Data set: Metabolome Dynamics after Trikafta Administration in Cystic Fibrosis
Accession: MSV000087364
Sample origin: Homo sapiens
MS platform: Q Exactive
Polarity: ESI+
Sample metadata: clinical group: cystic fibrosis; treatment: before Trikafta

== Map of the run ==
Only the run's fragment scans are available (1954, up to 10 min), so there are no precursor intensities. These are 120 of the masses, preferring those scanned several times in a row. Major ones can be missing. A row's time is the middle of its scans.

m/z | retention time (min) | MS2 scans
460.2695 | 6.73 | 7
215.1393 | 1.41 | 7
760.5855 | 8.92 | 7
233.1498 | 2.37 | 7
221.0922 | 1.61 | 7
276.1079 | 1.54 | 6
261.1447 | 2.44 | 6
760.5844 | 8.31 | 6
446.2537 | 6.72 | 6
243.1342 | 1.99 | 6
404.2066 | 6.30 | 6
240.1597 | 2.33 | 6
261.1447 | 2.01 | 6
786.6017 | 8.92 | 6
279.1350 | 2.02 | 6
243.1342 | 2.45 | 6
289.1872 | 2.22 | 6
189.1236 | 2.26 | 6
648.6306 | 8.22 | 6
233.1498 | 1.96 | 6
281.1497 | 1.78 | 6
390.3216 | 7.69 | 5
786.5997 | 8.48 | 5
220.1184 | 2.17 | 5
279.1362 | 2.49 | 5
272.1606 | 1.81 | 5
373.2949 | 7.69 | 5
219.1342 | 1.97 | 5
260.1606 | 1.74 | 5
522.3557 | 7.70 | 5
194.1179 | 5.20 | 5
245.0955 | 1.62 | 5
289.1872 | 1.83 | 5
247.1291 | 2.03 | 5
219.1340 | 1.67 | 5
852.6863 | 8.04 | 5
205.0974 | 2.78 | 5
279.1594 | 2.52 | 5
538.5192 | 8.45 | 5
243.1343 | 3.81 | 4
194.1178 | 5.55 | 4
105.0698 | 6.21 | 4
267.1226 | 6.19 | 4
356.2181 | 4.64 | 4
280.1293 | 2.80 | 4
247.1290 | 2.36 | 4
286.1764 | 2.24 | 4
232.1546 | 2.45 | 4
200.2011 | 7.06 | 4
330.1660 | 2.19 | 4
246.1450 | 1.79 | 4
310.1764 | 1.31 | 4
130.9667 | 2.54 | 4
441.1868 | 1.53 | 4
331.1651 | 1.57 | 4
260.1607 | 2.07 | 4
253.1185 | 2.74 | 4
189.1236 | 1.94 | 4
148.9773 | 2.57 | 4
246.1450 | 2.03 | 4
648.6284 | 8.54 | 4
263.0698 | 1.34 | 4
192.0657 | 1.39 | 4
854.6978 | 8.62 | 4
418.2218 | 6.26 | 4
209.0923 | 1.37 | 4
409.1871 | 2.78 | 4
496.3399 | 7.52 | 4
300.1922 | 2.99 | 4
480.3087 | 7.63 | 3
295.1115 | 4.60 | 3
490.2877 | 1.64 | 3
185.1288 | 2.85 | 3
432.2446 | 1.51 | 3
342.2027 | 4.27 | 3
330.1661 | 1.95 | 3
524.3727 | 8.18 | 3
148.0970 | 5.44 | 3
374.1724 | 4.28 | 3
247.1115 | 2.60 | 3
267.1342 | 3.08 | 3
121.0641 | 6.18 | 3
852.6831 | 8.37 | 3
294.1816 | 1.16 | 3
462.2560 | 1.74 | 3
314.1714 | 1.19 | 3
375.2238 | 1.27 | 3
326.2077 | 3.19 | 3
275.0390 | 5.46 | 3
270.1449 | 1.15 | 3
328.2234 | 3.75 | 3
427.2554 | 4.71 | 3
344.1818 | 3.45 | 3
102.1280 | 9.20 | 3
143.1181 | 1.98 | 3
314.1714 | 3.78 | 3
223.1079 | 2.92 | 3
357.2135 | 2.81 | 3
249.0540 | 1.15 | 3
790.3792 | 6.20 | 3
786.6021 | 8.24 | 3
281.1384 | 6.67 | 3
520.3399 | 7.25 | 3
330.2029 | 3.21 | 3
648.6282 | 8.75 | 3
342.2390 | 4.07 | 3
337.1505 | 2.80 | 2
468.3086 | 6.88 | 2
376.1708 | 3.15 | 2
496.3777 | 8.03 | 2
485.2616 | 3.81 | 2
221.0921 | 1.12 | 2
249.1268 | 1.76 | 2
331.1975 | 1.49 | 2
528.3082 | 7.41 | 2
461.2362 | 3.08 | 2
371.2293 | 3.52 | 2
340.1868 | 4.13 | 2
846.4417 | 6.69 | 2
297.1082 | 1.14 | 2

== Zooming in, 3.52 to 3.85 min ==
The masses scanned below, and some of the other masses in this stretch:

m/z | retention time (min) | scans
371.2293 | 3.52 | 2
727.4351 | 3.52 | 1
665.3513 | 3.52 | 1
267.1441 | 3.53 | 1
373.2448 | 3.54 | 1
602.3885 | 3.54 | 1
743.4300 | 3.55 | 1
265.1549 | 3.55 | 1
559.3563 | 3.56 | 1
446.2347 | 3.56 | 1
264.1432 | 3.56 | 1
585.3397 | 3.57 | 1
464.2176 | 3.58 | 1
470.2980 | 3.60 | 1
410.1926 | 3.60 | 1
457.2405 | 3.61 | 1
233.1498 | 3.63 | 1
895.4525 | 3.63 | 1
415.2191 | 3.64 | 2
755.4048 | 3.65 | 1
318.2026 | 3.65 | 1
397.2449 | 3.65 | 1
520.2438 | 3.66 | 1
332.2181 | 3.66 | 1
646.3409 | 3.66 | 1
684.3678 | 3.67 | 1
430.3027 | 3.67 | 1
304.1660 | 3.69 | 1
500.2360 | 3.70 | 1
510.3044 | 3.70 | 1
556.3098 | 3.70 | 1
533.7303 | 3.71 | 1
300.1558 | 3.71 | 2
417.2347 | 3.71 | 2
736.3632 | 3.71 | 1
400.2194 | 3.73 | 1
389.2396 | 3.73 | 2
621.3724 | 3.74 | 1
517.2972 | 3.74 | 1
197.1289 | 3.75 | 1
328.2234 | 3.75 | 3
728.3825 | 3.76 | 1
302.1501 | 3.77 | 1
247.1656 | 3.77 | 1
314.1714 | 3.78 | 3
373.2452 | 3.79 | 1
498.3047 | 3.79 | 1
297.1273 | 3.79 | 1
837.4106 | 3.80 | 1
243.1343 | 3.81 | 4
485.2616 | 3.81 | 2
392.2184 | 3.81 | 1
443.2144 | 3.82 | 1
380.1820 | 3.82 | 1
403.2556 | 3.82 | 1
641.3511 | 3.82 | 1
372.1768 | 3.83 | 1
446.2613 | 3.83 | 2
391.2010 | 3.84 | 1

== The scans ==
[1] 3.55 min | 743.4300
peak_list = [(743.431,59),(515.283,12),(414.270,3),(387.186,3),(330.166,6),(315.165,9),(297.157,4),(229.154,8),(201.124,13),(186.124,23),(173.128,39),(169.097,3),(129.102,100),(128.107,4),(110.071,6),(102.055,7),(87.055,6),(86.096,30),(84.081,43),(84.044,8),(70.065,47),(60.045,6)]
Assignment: Low-mass fragments fit 173.128 C8H17N2O2+, 129.102 C6H13N2O+, 110.071 C5H8N3+, 102.055 C4H8NO2+, 87.055 C3H7N2O+, 86.096 C5H12N+, 84.081 C5H10N+, 84.044 C4H6NO+, 70.065 C4H8N+, 60.045 C2H6NO+. Commonly read as 86.096 (leucine or isoleucine immonium), 84.081 (lysine or pipecolate immonium), 70.065 (proline immonium), though other structures fit.

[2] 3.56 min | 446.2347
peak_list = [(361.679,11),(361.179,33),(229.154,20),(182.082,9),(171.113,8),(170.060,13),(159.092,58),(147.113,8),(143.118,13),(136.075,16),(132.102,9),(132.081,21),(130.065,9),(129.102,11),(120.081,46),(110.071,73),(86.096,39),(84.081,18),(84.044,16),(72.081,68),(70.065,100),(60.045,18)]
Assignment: Low-mass fragments fit 159.092 C10H11N2+, 147.113 C6H15N2O2+, 143.118 C7H15N2O+, 132.102 C6H14NO2+, 132.081 C9H10N+, 130.065 C9H8N+, 129.102 C6H13N2O+, 120.081 C8H10N+, 110.071 C5H8N3+, 86.096 C5H12N+, 84.081 C5H10N+, 84.044 C4H6NO+, 72.081 C4H10N+, 70.065 C4H8N+, 60.045 C2H6NO+. Commonly read as 159.092 (tryptophan immonium), 120.081 (phenylalanine immonium), 110.071 (histidine immonium), though other structures fit.

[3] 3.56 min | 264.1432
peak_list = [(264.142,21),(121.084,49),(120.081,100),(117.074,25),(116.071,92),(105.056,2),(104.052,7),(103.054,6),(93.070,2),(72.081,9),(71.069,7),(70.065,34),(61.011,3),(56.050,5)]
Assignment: Low-mass fragments fit 120.081 C8H10N+, 116.071 C5H10NO2+, 103.054 C8H7+, 72.081 C4H10N+, 70.065 C4H8N+, 56.050 C3H6N+. Commonly read as 120.081 (phenylalanine immonium), 70.065 (proline immonium), though other structures fit.

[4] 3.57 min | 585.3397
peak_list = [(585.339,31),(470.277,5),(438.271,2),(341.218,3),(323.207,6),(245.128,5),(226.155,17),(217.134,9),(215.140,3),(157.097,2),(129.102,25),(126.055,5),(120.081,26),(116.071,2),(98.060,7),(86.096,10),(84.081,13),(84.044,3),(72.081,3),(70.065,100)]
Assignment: Low-mass fragments fit 129.102 C6H13N2O+, 120.081 C8H10N+, 98.060 C5H8NO+, 86.096 C5H12N+, 84.081 C5H10N+, 70.065 C4H8N+. Commonly read as 120.081 (phenylalanine immonium), 70.065 (proline immonium), though other structures fit. Ranked ion formulas (unconfirmed): C29H49N2O10+, score 0.25.

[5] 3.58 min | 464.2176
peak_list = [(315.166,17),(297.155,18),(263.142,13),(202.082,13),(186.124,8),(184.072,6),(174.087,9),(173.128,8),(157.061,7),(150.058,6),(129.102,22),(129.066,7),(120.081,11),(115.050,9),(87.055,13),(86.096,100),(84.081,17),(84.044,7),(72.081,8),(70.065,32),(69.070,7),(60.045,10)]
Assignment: Ion C18H34N5O7S+, likely [M+H]+ of C18H33N5O7S; structure open. Likely class: Polypeptides.
Structure candidates for C18H33N5O7S [M+H]+, most likely first: CCC(C)C(NC(=O)C(CO)NC(=O)C(N)CC(N)=O)C(=O)NC(CCSC)C(=O)O (in silico), p=0.10; CSCCC(NC(=O)C(CC(C)C)NC(=O)C(CO)NC(=O)C(N)CC(N)=O)C(=O)O (in silico), p=0.06; not listed, p=0.84
Peak formulas, by exact mass: 60.045: C2H6NO+; 69.070: C5H9+; 70.065: C4H8N+; 72.081: C4H10N+; 84.044: C4H6NO+; 84.081: C5H10N+; 86.096: C5H12N+; 87.055: C3H7N2O+; 115.050: C4H7N2O2+; 120.081: C8H10N+; 129.066: C5H9N2O2+; 129.102: C6H13N2O+; 150.058: C5H12NO2S+; 157.061: C6H9N2O3+; 173.128: C8H17N2O2+; 174.087: C6H12N3O3+; 184.072: C7H10N3O3+; 186.124: C8H16N3O2+; 202.082: C7H12N3O4+; 263.142: C11H23N2O3S+; 297.155: C13H21N4O4+; 315.166: C13H23N4O5+

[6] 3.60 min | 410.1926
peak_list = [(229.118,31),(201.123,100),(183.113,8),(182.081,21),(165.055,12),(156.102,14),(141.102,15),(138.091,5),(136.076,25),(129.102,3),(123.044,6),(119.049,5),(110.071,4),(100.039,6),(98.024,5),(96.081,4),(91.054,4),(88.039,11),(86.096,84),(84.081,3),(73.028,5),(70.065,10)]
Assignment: Tentatively Asp-Ile-Tyr, CCC(C)C(NC(=O)C(N)CC(=O)O)C(=O)NC(Cc1ccc(O)cc1)C(=O)O or a related isomer (C19H27N3O7, [M+H]+). Likely class: Polypeptides.
Structure candidates for C19H27N3O7 [M+H]+, most likely first: Asp-Ile-Tyr, CCC(C)C(NC(=O)C(N)CC(=O)O)C(=O)NC(Cc1ccc(O)cc1)C(=O)O, p=0.32; Asp-Leu-Tyr, CC(C)CC(NC(=O)C(N)CC(=O)O)C(=O)NC(Cc1ccc(O)cc1)C(=O)O, p=0.08; not listed, p=0.60
Peak formulas, by exact mass: 70.065: C4H8N+; 73.028: C3H5O2+; 86.096: C5H12N+; 88.039: C3H6NO2+; 96.081: C6H10N+; 98.024: C4H4NO2+; 100.039: C4H6NO2+; 119.049: C8H7O+; 123.044: C7H7O2+; 136.076: C8H10NO+; 138.091: C8H12NO+; 141.102: C7H13N2O+; 156.102: C8H14NO2+; 165.055: C9H9O3+; 182.081: C9H12NO3+; 183.113: C9H15N2O2+; 201.123: C9H17N2O3+; 229.118: C10H17N2O4+

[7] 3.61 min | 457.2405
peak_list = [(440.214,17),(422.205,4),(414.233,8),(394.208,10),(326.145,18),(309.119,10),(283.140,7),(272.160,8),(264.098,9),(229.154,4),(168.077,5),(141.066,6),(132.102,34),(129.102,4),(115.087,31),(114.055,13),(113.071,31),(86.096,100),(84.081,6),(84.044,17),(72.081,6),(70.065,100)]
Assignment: Ion formula probably C19H33N6O7+.
Peak formulas, by exact mass: 70.065: C4H8N+; 72.081: C4H10N+; 84.044: C4H6NO+; 84.081: C5H10N+; 86.096: C5H12N+; 113.071: C5H9N2O+; 114.055: C5H8NO2+; 115.087: C5H11N2O+; 132.102: C6H14NO2+; 141.066: C6H9N2O2+; 168.077: C7H10N3O2+; 264.098: C12H14N3O4+; 272.160: C12H22N3O4+; 283.140: C12H19N4O4+; 309.119: C13H17N4O5+; 326.145: C13H20N5O5+; 394.208: C18H28N5O5+; 414.233: C18H32N5O6+; 422.205: C19H28N5O6+; 440.214: C19H30N5O7+

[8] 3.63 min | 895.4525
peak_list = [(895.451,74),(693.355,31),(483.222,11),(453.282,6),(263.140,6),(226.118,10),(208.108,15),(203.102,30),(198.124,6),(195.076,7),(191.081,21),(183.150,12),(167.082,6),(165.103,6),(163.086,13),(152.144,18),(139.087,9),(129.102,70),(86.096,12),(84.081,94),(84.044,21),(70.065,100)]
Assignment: Ion C39H63N10O14+, likely [M+H]+ of C39H62N10O14; structure open.
Peak formulas, by exact mass: 70.065: C4H8N+; 84.044: C4H6NO+; 84.081: C5H10N+; 86.096: C5H12N+; 129.102: C6H13N2O+; 139.087: C7H11N2O+; 152.144: C10H18N+; 163.086: C9H11N2O+; 165.103: C9H13N2O+; 167.082: C8H11N2O2+; 183.150: C10H19N2O+; 191.081: C10H11N2O2+; 195.076: C9H11N2O3+; 198.124: C9H16N3O2+; 203.102: C8H15N2O4+; 208.108: C10H14N3O2+; 226.118: C10H16N3O3+; 263.140: C14H19N2O3+; 895.451: C39H63N10O14+ precursor

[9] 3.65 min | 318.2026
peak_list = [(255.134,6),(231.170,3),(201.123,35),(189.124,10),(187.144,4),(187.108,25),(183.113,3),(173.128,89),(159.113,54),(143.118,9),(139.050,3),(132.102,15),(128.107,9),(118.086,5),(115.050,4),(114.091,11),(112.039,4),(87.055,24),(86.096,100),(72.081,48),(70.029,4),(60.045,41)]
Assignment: Ion C14H28N3O5+, likely [M+H]+ of C14H27N3O5; structure open. Likely class: Carboxylic acids and derivatives.
Structure candidates for C14H27N3O5 [M+H]+, most likely first: Ser-Val-Ile, CCC(C)C(NC(=O)C(NC(=O)C(N)CO)C(C)C)C(=O)O, p=0.20; Ser-Val-Leu, CC(C)CC(NC(=O)C(NC(=O)C(N)CO)C(C)C)C(=O)O, p=0.15; Ser-Leu-Val, CC(C)CC(NC(=O)C(N)CO)C(=O)NC(C(=O)O)C(C)C, p=0.07; not listed, p=0.58
Peak formulas, by exact mass: 60.045: C2H6NO+; 70.029: C3H4NO+; 72.081: C4H10N+; 86.096: C5H12N+; 87.055: C3H7N2O+; 114.091: C6H12NO+; 118.086: C5H12NO2+; 128.107: C7H14NO+; 132.102: C6H14NO2+; 143.118: C7H15N2O+; 159.113: C7H15N2O2+; 173.128: C8H17N2O2+; 187.108: C8H15N2O3+; 189.124: C8H17N2O3+; 201.123: C9H17N2O3+; 255.134: C12H19N2O4+

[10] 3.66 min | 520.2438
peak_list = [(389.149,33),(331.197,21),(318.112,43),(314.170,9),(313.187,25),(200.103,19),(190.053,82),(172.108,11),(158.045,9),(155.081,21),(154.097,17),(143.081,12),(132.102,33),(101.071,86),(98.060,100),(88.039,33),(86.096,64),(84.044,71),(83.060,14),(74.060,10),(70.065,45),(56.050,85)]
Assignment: Low-mass fragments fit 172.108 C7H14N3O2+, 155.081 C7H11N2O2+, 154.097 C7H12N3O+, 143.081 C6H11N2O2+, 132.102 C6H14NO2+, 101.071 C4H9N2O+, 98.060 C5H8NO+, 88.039 C3H6NO2+, 86.096 C5H12N+, 84.044 C4H6NO+, 83.060 C4H7N2+, 74.060 C3H8NO+, 70.065 C4H8N+, 56.050 C3H6N+. Commonly read as 86.096 (leucine or isoleucine immonium), 84.044 (glutamate or glutamine fragment), 70.065 (proline immonium), though other structures fit. Ranked ion formulas (unconfirmed): C29H34N3O6+, score 0.22.

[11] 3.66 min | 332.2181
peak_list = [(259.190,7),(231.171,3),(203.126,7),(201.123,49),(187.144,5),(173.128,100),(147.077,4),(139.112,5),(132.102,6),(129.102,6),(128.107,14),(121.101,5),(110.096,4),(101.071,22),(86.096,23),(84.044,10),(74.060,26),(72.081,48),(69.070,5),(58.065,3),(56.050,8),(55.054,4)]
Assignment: Ion C15H30N3O5+, likely [M+H]+ of C15H29N3O5; structure open.
Structure candidates for C15H29N3O5 [M+H]+, most likely first: Thr-Val-Leu, CC(C)CC(NC(=O)C(NC(=O)C(N)C(C)O)C(C)C)C(=O)O, p=0.20; Thr-Val-Ile, CCC(C)C(NC(=O)C(NC(=O)C(N)C(C)O)C(C)C)C(=O)O, p=0.14; not listed, p=0.66
Peak formulas, by exact mass: 55.054: C4H7+; 56.050: C3H6N+; 69.070: C5H9+; 72.081: C4H10N+; 74.060: C3H8NO+; 84.044: C4H6NO+; 86.096: C5H12N+; 101.071: C4H9N2O+; 110.096: C7H12N+; 121.101: C9H13+; 128.107: C7H14NO+; 129.102: C6H13N2O+; 132.102: C6H14NO2+; 139.112: C9H15O+; 173.128: C8H17N2O2+; 187.144: C9H19N2O2+; 201.123: C9H17N2O3+; 259.190: C14H27O4+

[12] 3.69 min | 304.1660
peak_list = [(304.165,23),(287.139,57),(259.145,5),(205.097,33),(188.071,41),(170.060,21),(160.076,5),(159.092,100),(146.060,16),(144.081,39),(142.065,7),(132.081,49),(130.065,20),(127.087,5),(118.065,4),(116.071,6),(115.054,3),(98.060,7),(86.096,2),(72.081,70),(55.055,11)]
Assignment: [M+H]+ of C16H21N3O3; probably Val-trp, CC(C)C(N)C(=O)NC(Cc1c[nH]c2ccccc12)C(=O)O or a near isomer.
Peak formulas, by exact mass: 55.055: C4H7+; 72.081: C4H10N+; 98.060: C5H8NO+; 116.071: C5H10NO2+; 127.087: C6H11N2O+; 130.065: C9H8N+; 132.081: C9H10N+; 142.065: C10H8N+; 144.081: C10H10N+; 146.060: C9H8NO+; 159.092: C10H11N2+; 160.076: C10H10NO+; 170.060: C11H8NO+; 188.071: C11H10NO2+; 205.097: C11H13N2O2+; 259.145: C15H19N2O2+; 287.139: C16H19N2O3+; 304.165: C16H22N3O3+ precursor

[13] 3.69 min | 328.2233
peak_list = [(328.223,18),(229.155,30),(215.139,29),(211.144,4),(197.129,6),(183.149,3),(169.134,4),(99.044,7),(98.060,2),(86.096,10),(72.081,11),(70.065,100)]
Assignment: Ion C16H30N3O4+, likely [M+H]+ of C16H29N3O4; structure open.
Structure candidates for C16H29N3O4 [M+H]+, most likely first: Ile-Pro-Val, CCC(C)C(N)C(=O)N1CCCC1C(=O)NC(C(=O)O)C(C)C, p=0.28; Leu-Pro-Val, CC(C)CC(N)C(=O)N1CCCC1C(=O)NC(C(=O)O)C(C)C, p=0.10; CCC(C)C(NC(=O)C1CCCN1C(=O)C(N)C(C)C)C(=O)O, p=0.03; not listed, p=0.59
Peak formulas, by exact mass: 70.065: C4H8N+; 72.081: C4H10N+; 86.096: C5H12N+; 99.044: C5H7O2+; 197.129: C10H17N2O2+; 211.144: C11H19N2O2+; 215.139: C10H19N2O3+; 229.155: C11H21N2O3+; 328.223: C16H30N3O4+ precursor

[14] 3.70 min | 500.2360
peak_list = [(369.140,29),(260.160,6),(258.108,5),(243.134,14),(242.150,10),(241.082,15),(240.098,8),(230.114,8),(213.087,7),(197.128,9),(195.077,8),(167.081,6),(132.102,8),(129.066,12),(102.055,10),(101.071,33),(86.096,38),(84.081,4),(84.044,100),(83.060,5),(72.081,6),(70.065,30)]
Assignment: Ion C21H34N5O9+, likely [M+H]+ of C21H33N5O9; structure open.
Peak formulas, by exact mass: 70.065: C4H8N+; 72.081: C4H10N+; 83.060: C4H7N2+; 84.044: C4H6NO+; 84.081: C5H10N+; 86.096: C5H12N+; 101.071: C4H9N2O+; 102.055: C4H8NO2+; 129.066: C5H9N2O2+; 132.102: C6H14NO2+; 167.081: C8H11N2O2+; 195.077: C9H11N2O3+; 197.128: C10H17N2O2+; 213.087: C9H13N2O4+; 230.114: C9H16N3O4+; 240.098: C10H14N3O4+; 241.082: C10H13N2O5+; 242.150: C11H20N3O3+; 243.134: C11H19N2O4+; 258.108: C10H16N3O5+; 260.160: C11H22N3O4+; 369.140: C15H21N4O7+

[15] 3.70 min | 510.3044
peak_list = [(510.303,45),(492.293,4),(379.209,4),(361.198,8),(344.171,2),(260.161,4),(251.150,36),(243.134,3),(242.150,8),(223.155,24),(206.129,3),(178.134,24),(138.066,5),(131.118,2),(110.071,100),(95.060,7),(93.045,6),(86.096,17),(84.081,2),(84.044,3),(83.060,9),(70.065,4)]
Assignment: Ion C23H40N7O6+, likely [M+H]+ of C23H39N7O6; structure open.
Peak formulas, by exact mass: 83.060: C4H7N2+; 86.096: C5H12N+; 93.045: C5H5N2+; 95.060: C5H7N2+; 110.071: C5H8N3+; 138.066: C6H8N3O+; 178.134: C10H16N3+; 223.155: C11H19N4O+; 242.150: C11H20N3O3+; 361.198: C17H25N6O3+; 379.209: C17H27N6O4+; 492.293: C23H38N7O5+; 510.303: C23H40N7O6+ precursor

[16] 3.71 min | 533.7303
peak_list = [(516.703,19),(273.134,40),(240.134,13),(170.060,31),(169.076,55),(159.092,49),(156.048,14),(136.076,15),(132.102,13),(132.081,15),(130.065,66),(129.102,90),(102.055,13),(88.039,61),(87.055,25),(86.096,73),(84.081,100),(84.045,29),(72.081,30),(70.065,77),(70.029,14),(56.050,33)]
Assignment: Mass differences fit NH3 to 516.703. Low-mass fragments fit 159.092 C10H11N2+, 136.076 C8H10NO+, 132.102 C6H14NO2+, 132.081 C9H10N+, 130.065 C9H8N+, 129.102 C6H13N2O+, 102.055 C4H8NO2+, 88.039 C3H6NO2+, 87.055 C3H7N2O+, 86.096 C5H12N+, 84.081 C5H10N+, 84.045 C4H6NO+, 72.081 C4H10N+, 70.065 C4H8N+, 70.029 C3H4NO+, 56.050 C3H6N+. Commonly read as 159.092 (tryptophan immonium), 130.065 (indole methylene), 86.096 (leucine or isoleucine immonium), though other structures fit.

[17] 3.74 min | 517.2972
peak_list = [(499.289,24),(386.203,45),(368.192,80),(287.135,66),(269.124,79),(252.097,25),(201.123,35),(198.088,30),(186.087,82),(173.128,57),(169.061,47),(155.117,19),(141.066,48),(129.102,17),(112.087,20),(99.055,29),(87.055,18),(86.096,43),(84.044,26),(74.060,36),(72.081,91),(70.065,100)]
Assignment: Tentatively CC(C)CC(NC(=O)C(NC(=O)C(NC(=O)C(CC(N)=O)NC(=O)C(C)N)C(C)O)C(C)C)C(=O)O or a related isomer (C22H40N6O8, [M+H]+).
Structure candidates for C22H40N6O8 [M+H]+, most likely first: CC(C)CC(NC(=O)C(NC(=O)C(NC(=O)C(CC(N)=O)NC(=O)C(C)N)C(C)O)C(C)C)C(=O)O, p=0.11; not listed, p=0.89
Peak formulas, by exact mass: 70.065: C4H8N+; 72.081: C4H10N+; 74.060: C3H8NO+; 84.044: C4H6NO+; 86.096: C5H12N+; 87.055: C3H7N2O+; 99.055: C4H7N2O+; 112.087: C5H10N3+; 129.102: C6H13N2O+; 141.066: C6H9N2O2+; 155.117: C8H15N2O+; 169.061: C7H9N2O3+; 173.128: C8H17N2O2+; 186.087: C7H12N3O3+; 198.088: C8H12N3O3+; 201.123: C9H17N2O3+; 252.097: C11H14N3O4+; 287.135: C11H19N4O5+; 368.192: C16H26N5O5+; 386.203: C16H28N5O6+; 499.289: C22H39N6O7+

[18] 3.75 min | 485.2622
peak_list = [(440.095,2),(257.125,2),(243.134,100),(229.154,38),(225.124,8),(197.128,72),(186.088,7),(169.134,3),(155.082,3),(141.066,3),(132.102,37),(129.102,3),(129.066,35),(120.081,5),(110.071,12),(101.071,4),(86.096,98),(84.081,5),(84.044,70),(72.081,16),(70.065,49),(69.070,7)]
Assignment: Ion formula probably C22H37N4O8+.
Peak formulas, by exact mass: 69.070: C5H9+; 70.065: C4H8N+; 72.081: C4H10N+; 84.044: C4H6NO+; 84.081: C5H10N+; 86.096: C5H12N+; 110.071: C5H8N3+; 120.081: C8H10N+; 129.066: C5H9N2O2+; 132.102: C6H14NO2+; 186.088: C7H12N3O3+; 197.128: C10H17N2O2+; 225.124: C11H17N2O3+; 229.154: C11H21N2O3+; 243.134: C11H19N2O4+

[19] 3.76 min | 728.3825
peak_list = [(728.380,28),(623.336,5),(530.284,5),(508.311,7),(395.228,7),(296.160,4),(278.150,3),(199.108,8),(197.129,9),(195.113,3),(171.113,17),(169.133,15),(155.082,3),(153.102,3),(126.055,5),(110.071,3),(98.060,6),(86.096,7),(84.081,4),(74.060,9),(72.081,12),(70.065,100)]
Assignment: Low-mass fragments fit 171.113 C8H15N2O2+, 98.060 C5H8NO+, 86.096 C5H12N+, 74.060 C3H8NO+, 72.081 C4H10N+, 70.065 C4H8N+. Commonly read as 70.065 (proline immonium), though other structures fit.

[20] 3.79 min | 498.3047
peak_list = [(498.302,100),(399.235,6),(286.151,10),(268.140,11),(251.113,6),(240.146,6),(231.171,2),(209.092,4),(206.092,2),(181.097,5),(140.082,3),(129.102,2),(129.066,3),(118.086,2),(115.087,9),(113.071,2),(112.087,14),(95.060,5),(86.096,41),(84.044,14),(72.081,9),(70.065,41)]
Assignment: Ion C22H40N7O6+, likely [M+H]+ of C22H39N7O6; structure open.
Structure candidates for C22H39N7O6 [M+H]+, most likely first: CC(C)CC(NC(=O)C(CCCNC(=N)N)NC(=O)C1CCC(=O)N1)C(=O)NC(C(=O)O)C(C)C (in silico), p=0.12; not listed, p=0.88
Peak formulas, by exact mass: 70.065: C4H8N+; 72.081: C4H10N+; 84.044: C4H6NO+; 86.096: C5H12N+; 95.060: C5H7N2+; 112.087: C5H10N3+; 113.071: C5H9N2O+; 115.087: C5H11N2O+; 118.086: C5H12NO2+; 129.066: C5H9N2O2+; 129.102: C6H13N2O+; 140.082: C6H10N3O+; 181.097: C9H13N2O2+; 206.092: C10H12N3O2+; 209.092: C10H13N2O3+; 231.171: C11H23N2O3+; 240.146: C10H18N5O2+; 251.113: C11H15N4O3+; 268.140: C11H18N5O3+; 286.151: C11H20N5O4+; 399.235: C17H31N6O5+; 498.302: C22H40N7O6+ precursor

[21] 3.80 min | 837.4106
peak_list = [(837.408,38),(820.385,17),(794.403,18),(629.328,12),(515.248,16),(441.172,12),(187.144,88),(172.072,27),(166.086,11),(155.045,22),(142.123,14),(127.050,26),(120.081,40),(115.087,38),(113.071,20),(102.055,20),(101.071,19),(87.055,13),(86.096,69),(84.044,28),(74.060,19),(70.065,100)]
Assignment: Ion formula probably C36H57N10O13+.
Peak formulas, by exact mass: 70.065: C4H8N+; 74.060: C3H8NO+; 84.044: C4H6NO+; 86.096: C5H12N+; 87.055: C3H7N2O+; 101.071: C4H9N2O+; 102.055: C4H8NO2+; 113.071: C5H9N2O+; 115.087: C5H11N2O+; 120.081: C8H10N+; 127.050: C5H7N2O2+; 142.123: C8H16NO+; 155.045: C6H7N2O3+; 166.086: C9H12NO2+; 172.072: C6H10N3O3+; 187.144: C9H19N2O2+; 794.403: C35H56N9O12+; 820.385: C36H54N9O13+; 837.408: C36H57N10O13+ precursor

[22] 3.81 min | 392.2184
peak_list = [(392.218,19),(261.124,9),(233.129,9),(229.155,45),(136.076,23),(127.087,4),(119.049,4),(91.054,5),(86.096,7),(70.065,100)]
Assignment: Tentatively Tyr-Pro-Ile, CCC(C)C(NC(=O)C1CCCN1C(=O)C(N)Cc1ccc(O)cc1)C(=O)O or a related isomer (C20H29N3O5, [M+H]+).
Structure candidates for C20H29N3O5 [M+H]+, most likely first: Tyr-Pro-Ile, CCC(C)C(NC(=O)C1CCCN1C(=O)C(N)Cc1ccc(O)cc1)C(=O)O, p=0.19; Tyr-Pro-Leu, CC(C)CC(NC(=O)C1CCCN1C(=O)C(N)Cc1ccc(O)cc1)C(=O)O, p=0.18; not listed, p=0.63
Peak formulas, by exact mass: 70.065: C4H8N+; 86.096: C5H12N+; 91.054: C7H7+; 119.049: C8H7O+; 127.087: C6H11N2O+; 136.076: C8H10NO+; 229.155: C11H21N2O3+; 233.129: C13H17N2O2+; 261.124: C14H17N2O3+; 392.218: C20H30N3O5+ precursor

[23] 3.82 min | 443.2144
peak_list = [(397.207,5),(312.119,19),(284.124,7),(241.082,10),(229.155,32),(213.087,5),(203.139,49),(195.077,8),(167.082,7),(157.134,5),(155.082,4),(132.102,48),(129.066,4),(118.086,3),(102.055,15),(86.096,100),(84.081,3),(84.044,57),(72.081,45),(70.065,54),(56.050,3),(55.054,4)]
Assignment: Ion C19H31N4O8+, likely [M+H]+ of C19H30N4O8; structure open. Likely class: Polypeptides.
Peak formulas, by exact mass: 70.065: C4H8N+; 72.081: C4H10N+; 84.044: C4H6NO+; 86.096: C5H12N+; 102.055: C4H8NO2+; 129.066: C5H9N2O2+; 132.102: C6H14NO2+; 157.134: C8H17N2O+; 167.082: C8H11N2O2+; 195.077: C9H11N2O3+; 203.139: C9H19N2O3+; 213.087: C9H13N2O4+; 229.155: C11H21N2O3+; 241.082: C10H13N2O5+; 284.124: C12H18N3O5+; 312.119: C13H18N3O6+; 397.207: C18H29N4O6+

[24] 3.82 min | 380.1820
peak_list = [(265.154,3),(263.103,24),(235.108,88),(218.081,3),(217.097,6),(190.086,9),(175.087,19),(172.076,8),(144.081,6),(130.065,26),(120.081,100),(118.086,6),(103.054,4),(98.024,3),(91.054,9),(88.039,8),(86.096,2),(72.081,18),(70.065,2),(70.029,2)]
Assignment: Tentatively Asp-Phe-Val, CC(C)C(NC(=O)C(Cc1ccccc1)NC(=O)C(N)CC(=O)O)C(=O)O or a related isomer (C18H25N3O6, [M+H]+).
Peak formulas, by exact mass: 72.081: C4H10N+; 88.039: C3H6NO2+; 91.054: C7H7+; 118.086: C5H12NO2+; 120.081: C8H10N+; 130.065: C9H8N+; 144.081: C10H10N+; 172.076: C11H10NO+; 175.087: C10H11N2O+; 190.086: C11H12NO2+; 217.097: C12H13N2O2+; 235.108: C12H15N2O3+; 263.103: C13H15N2O4+

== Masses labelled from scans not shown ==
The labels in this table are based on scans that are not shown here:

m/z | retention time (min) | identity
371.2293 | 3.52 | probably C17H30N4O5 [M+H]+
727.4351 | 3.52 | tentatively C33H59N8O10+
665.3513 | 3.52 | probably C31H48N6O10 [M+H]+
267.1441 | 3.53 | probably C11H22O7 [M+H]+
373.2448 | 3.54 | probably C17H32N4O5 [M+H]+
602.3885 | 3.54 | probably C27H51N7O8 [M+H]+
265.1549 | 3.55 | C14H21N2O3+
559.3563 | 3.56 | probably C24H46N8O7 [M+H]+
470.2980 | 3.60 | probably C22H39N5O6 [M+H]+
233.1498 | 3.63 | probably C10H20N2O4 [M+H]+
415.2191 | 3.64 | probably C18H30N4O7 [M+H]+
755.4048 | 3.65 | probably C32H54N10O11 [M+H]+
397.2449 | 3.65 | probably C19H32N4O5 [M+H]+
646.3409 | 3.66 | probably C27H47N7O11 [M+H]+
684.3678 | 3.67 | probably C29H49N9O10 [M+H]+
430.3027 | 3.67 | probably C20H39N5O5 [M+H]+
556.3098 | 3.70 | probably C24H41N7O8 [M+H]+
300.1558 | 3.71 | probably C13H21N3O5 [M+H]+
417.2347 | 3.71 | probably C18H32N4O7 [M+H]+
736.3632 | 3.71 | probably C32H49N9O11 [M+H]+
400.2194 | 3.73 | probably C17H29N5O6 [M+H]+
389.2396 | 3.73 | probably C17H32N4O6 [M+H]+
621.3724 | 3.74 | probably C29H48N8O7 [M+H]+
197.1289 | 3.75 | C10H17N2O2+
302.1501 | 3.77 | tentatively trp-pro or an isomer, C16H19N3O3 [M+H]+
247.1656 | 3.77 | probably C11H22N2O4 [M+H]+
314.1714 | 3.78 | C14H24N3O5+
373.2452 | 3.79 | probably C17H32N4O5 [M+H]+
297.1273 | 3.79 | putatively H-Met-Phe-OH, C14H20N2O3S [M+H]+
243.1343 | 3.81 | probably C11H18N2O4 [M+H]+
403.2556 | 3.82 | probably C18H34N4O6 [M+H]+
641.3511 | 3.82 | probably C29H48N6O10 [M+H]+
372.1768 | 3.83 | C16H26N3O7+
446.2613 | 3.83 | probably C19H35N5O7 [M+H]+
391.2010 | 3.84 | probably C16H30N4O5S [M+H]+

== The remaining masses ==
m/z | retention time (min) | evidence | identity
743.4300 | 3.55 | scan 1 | unknown
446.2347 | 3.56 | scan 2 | unknown
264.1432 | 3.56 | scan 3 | unknown
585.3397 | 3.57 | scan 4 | unknown
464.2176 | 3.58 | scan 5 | probably C18H33N5O7S [M+H]+
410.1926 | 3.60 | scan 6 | tentatively Asp-Ile-Tyr or an isomer, C19H27N3O7 [M+H]+
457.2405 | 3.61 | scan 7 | tentatively C19H33N6O7+
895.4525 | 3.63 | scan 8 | probably C39H62N10O14 [M+H]+
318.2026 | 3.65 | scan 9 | probably C14H27N3O5 [M+H]+
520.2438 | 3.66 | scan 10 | unknown
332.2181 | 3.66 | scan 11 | probably C15H29N3O5 [M+H]+
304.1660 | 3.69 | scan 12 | likely Val-trp or an isomer, C16H21N3O3 [M+H]+
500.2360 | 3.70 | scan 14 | probably C21H33N5O9 [M+H]+
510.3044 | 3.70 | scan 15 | probably C23H39N7O6 [M+H]+
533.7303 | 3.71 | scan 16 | unknown
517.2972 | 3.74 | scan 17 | tentatively CC(C)CC(NC(=O)C(NC(=O)C(NC(=O)C(CC(N)=O)NC(=O)C(C)N)C(C)O)C(C)C)C(=O)O or an isomer, C22H40N6O8 [M+H]+
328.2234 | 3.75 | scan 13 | probably C16H29N3O4 [M+H]+
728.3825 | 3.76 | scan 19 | unknown
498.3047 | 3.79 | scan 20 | probably C22H39N7O6 [M+H]+
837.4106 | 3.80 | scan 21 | tentatively C36H57N10O13+
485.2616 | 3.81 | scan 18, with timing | probably [2M+H]+ of the molecule that gives 243.1343 (C11H18N2O4)
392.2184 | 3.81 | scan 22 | tentatively Tyr-Pro-Ile or an isomer, C20H29N3O5 [M+H]+
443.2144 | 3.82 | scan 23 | probably C19H30N4O8 [M+H]+
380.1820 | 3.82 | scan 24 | tentatively Asp-Phe-Val or an isomer, C18H25N3O6 [M+H]+

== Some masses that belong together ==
- At 3.81 min, 2 masses probably come from one molecule, C11H18N2O4: 243.1343 [M+H]+ and 485.2616 [2M+H]+.